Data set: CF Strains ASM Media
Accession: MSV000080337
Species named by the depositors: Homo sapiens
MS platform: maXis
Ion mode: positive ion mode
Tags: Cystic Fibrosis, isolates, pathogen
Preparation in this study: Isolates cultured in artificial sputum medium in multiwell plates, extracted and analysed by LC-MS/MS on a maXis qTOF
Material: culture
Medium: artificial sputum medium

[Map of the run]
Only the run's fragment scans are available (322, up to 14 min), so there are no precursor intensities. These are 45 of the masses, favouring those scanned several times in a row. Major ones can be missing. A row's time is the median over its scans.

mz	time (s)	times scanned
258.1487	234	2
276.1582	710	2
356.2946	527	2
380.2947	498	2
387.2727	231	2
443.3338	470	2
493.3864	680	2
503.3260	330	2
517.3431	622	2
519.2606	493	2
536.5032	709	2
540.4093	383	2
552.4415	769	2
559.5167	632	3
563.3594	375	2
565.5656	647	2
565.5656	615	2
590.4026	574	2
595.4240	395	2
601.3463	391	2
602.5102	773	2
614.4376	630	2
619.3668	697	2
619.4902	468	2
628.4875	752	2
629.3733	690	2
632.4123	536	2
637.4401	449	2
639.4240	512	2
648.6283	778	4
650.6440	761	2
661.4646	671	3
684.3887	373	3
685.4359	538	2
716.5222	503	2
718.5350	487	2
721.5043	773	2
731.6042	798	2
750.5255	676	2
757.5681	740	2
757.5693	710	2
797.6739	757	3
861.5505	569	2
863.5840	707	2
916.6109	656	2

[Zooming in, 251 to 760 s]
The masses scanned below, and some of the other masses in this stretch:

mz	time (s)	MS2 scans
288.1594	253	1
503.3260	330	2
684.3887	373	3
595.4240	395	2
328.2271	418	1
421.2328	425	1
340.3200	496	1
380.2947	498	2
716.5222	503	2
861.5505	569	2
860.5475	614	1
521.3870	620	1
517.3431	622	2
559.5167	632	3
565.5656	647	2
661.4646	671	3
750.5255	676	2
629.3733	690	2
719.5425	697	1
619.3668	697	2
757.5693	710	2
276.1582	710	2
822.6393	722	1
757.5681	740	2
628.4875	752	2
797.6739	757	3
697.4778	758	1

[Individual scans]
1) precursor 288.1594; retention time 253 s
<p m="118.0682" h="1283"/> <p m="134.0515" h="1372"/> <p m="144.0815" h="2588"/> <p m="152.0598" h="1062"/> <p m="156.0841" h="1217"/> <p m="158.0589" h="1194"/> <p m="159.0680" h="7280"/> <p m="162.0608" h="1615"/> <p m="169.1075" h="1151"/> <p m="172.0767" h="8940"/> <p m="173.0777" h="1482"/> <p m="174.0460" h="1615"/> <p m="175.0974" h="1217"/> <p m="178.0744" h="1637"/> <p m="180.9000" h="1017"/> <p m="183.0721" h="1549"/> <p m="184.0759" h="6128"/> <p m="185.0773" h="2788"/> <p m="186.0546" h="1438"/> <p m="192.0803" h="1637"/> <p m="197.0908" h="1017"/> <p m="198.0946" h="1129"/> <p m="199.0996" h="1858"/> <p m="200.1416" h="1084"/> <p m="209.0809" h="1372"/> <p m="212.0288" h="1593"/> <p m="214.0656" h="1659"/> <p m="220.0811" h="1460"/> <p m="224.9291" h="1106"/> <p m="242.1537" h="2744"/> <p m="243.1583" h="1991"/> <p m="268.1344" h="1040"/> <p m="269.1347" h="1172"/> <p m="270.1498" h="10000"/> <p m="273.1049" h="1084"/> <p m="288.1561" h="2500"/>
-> Best formula C17H21NO3 as [M+H]+; not identified further.
Fragment ions: 144.0815 = C10H10N+ (loss of C7H12O3); 158.0589 = C10H8NO+ (loss of C7H14O2); 172.0767 = C11H10NO+ (loss of C6H12O2); 184.0759 = C12H10NO+ (loss of C5H12O2); 186.0546 = C11H8NO2+ (loss of C6H14O); 192.0803 = C14H10N+; 242.1537 = C16H20NO+ (loss of CH2O2); 270.1498 = C17H20NO2+ (loss of H2O); 288.1561 = C17H22NO3+ precursor

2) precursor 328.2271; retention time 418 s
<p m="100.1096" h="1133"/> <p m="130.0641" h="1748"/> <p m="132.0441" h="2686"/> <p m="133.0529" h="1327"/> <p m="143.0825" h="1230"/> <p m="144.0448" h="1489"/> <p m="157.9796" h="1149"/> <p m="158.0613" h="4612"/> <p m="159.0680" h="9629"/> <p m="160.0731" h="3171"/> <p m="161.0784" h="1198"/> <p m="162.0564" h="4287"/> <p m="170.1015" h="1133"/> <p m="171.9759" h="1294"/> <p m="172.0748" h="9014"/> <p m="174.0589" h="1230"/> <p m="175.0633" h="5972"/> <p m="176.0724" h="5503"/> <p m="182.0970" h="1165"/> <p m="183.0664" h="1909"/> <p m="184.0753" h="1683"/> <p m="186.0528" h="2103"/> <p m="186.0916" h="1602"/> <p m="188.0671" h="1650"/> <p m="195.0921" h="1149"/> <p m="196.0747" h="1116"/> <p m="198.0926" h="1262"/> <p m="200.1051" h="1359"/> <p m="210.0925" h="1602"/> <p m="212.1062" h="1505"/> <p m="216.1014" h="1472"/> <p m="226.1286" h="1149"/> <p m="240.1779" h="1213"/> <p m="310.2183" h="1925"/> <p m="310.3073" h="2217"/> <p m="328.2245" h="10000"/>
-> Likely formula C21H29NO2 ([M+H]+, ion C21H30NO2+). Confidence 0.91.
Fragment ions: 130.0641 = C9H8N+ (loss of C12H22O2); 132.0441 = C8H6NO+ (loss of C13H24O); 144.0448 = C9H6NO+ (loss of C12H24O); 158.0613 = C10H8NO+ (loss of C11H22O); 162.0564 = C9H8NO2+ (loss of C12H22); 172.0748 = C11H10NO+ (loss of C10H20O); 182.0970 = C13H12N+ (loss of C8H18O2); 184.0753 = C12H10NO+ (loss of C9H20O); 186.0916 = C12H12NO+ (loss of C9H18O); 198.0926 = C13H12NO+ (loss of C8H18O); 212.1062 = C14H14NO+ (loss of C7H16O); 216.1014 = C13H14NO2+ (loss of C8H16); 310.2183 = C21H28NO+ (loss of H2O); 328.2245 = C21H30NO2+ precursor
Candidates for C21H29NO2 [M+H]+, with the chance of each: 1-hydroxy-3-methyl-2-[(E)-undec-2-enyl]quinolin-4-one, CCCCCCCCC=CCc1c(C)c(=O)c2ccccc2n1O, p=0.13; CCCCCCCCCCC=Cc1cc(=O)c2ccccc2n1O (in silico), p=0.13; other, p=0.74

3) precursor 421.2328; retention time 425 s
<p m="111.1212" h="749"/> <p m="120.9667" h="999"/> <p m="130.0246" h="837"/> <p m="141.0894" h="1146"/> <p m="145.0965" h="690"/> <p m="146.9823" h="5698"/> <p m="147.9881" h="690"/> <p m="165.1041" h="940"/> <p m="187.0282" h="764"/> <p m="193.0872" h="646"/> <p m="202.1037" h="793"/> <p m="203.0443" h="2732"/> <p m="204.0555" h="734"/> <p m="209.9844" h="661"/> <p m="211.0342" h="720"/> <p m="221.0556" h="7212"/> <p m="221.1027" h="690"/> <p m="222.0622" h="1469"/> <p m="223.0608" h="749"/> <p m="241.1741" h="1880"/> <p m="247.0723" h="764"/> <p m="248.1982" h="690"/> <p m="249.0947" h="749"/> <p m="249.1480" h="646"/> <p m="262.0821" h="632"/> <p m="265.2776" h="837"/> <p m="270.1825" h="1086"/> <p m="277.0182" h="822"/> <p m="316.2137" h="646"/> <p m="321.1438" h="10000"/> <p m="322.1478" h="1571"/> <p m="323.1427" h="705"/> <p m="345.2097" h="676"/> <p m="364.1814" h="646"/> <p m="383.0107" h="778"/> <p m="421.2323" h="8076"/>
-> Tentative: Tri(butoxyethyl)phosphate (C18H39O7P, [M+Na]+), CCCCOCCOP(=O)(OCCOCCCC)OCCOCCCC, or a close isomer.
Fragment ions: 141.0894 = C6H14NaO2+; 146.9823 = C2H5NaO4P+; 203.0443 = C6H13NaO4P+; 247.0723 = C8H17NaO5P+ (loss of C10H22O2); 321.1438 = C12H27NaO6P+ (loss of C6H12O); 421.2323 = C18H39NaO7P+ precursor

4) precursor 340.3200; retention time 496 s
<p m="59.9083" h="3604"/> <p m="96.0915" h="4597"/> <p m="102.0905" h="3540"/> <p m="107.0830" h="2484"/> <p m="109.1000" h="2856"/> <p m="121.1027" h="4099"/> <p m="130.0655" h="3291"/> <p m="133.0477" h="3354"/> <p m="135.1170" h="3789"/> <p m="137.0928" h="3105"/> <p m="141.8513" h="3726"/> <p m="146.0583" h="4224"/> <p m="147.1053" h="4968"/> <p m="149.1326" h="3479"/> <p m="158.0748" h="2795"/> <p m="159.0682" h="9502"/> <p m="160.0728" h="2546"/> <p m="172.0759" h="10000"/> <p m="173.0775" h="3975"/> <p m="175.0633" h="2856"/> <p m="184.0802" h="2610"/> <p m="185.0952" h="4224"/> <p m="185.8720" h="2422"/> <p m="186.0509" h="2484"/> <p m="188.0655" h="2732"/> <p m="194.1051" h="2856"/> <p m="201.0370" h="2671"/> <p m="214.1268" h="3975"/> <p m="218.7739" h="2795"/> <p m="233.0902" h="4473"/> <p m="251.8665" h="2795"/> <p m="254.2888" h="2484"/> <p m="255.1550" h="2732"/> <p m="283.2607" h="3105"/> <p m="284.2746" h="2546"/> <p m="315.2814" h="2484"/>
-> Fragments with one fitting formula: 135.1170 C10H15+, 130.0655 C9H8N+. Commonly read as 130.0655 (indole methylene), though other structures fit. Candidate ion formulas, none certain: C21H42NO2+, score 0.23.

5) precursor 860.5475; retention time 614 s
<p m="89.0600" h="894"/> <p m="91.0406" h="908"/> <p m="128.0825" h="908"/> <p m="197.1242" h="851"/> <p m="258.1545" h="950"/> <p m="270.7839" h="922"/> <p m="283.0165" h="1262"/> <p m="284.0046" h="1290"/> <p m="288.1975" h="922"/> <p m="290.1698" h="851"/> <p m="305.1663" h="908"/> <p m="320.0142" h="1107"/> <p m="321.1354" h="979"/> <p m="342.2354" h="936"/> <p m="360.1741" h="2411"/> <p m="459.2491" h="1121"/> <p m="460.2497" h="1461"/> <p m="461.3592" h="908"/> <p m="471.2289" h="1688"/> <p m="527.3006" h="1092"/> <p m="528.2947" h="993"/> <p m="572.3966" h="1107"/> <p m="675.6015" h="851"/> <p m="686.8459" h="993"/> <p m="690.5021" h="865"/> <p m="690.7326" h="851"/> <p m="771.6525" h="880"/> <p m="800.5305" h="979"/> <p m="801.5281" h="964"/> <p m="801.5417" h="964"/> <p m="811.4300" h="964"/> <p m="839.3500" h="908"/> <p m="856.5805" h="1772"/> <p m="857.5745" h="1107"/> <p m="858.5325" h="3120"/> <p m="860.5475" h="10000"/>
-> Neutral losses: C2H4O2 to 800.5305. Fragments with one fitting formula: 89.0600 C4H9O2+. Commonly read as 89.0600 (polyethylene glycol unit), though other structures fit.

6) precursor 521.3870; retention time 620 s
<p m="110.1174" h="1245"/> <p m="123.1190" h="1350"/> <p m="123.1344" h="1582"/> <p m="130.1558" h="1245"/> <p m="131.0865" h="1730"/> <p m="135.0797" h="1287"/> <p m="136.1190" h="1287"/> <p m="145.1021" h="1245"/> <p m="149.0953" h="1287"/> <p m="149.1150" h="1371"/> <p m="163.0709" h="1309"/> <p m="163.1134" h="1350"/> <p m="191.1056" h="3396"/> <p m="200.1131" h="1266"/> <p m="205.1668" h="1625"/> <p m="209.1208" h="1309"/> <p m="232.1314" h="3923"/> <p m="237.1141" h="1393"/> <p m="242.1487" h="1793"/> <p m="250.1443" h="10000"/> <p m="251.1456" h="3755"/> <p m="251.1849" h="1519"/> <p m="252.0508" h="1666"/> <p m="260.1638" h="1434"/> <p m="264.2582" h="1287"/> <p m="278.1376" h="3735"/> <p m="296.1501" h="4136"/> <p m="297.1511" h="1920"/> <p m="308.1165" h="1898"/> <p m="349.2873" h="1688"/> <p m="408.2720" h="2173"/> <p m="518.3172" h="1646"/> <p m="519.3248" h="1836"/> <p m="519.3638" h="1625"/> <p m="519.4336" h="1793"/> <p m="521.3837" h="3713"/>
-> Fragments with one fitting formula: 145.1021 C11H13+, 131.0865 C10H11+.

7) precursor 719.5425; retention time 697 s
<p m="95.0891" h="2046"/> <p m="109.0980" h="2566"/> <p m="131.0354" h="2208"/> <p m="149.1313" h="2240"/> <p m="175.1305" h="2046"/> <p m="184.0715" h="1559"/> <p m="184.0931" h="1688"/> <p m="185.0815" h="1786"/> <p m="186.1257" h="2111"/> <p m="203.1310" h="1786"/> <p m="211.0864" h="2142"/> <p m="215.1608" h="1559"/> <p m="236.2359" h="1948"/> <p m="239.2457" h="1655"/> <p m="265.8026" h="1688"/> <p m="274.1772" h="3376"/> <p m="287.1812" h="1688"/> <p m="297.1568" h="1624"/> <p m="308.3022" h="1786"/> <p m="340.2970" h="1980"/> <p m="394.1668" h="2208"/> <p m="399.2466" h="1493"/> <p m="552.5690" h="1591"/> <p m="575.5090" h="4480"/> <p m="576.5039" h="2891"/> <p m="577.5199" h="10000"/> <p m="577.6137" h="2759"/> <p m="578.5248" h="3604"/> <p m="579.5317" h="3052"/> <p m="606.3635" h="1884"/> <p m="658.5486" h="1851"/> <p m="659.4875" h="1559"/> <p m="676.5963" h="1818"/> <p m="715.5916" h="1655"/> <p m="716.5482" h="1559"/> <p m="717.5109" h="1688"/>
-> Best ion formula, uncertain: C39H77NO8P+. The selected precursor is its M+1 isotope peak. Confidence 0.69.

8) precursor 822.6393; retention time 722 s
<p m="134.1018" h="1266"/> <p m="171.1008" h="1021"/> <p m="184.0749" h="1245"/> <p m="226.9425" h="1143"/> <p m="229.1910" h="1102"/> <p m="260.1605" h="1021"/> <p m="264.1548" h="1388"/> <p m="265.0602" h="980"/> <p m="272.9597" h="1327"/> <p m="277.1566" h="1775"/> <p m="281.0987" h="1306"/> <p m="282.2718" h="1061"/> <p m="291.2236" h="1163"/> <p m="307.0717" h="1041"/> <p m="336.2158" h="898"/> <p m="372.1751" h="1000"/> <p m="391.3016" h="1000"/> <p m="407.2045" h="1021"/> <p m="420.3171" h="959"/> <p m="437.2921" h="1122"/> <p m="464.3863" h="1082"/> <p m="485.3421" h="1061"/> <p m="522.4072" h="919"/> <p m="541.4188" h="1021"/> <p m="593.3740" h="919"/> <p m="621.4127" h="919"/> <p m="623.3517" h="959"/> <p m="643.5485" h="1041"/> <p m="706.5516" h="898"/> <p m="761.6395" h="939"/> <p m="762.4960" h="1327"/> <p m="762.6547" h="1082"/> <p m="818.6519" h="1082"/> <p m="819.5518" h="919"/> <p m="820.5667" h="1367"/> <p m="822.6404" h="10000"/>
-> ether phosphatidylcholine; PC O-40:5; C48H88NO7P; [M+H]+. Only the total of carbons and double bonds is known.
Fragment ions: 171.1008 = C9H15O3+; 307.0717 = C15H16O5P+; 336.2158 = C19H30NO4+; 391.3016 = C28H39O+; 464.3863 = C25H55NO4P+; 485.3421 = C27H50O5P+; 522.4072 = C31H57NO3P+; 541.4188 = C28H62O7P+; 706.5516 = C42H77NO5P+ (loss of C6H12O2); 822.6404 = C48H89NO7P+ precursor

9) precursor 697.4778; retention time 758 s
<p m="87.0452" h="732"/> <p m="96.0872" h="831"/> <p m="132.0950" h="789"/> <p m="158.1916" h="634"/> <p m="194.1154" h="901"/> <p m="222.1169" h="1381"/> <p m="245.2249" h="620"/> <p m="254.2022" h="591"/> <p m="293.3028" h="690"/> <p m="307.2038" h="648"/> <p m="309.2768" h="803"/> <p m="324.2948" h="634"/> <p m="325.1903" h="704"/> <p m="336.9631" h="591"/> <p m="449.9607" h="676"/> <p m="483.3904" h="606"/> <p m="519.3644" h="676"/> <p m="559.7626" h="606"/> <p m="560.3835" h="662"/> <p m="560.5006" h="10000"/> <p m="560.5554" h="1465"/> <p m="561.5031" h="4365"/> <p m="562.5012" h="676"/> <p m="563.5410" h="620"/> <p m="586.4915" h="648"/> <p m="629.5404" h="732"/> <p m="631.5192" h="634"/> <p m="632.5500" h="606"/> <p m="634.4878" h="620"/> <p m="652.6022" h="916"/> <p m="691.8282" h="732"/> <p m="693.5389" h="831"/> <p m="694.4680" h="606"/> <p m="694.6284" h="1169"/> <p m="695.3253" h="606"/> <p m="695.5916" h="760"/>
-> Fragments with one fitting formula: 158.1916 C10H24N+, 87.0452 C4H7O2+.

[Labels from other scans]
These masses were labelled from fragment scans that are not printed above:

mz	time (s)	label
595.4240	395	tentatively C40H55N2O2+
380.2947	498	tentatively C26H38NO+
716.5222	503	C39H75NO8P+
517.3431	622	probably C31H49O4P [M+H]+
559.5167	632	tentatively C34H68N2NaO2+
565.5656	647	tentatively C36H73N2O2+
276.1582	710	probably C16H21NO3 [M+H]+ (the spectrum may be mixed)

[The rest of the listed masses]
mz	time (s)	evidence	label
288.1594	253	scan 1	probably C17H21NO3 [M+H]+
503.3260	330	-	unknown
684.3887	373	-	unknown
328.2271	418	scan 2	probably C21H29NO2 [M+H]+
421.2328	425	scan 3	tentatively Tri(butoxyethyl)phosphate or an isomer, C18H39O7P [M+Na]+, usually a lab contaminant
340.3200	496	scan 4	unknown
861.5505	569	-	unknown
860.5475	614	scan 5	unknown
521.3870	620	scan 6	unknown
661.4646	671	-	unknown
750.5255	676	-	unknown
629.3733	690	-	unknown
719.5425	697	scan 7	perhaps an isotope peak of C39H77NO8P+
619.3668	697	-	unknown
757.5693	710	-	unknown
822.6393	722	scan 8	PC O-40:5, C48H88NO7P [M+H]+
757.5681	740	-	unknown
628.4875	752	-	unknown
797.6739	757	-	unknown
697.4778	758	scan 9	unknown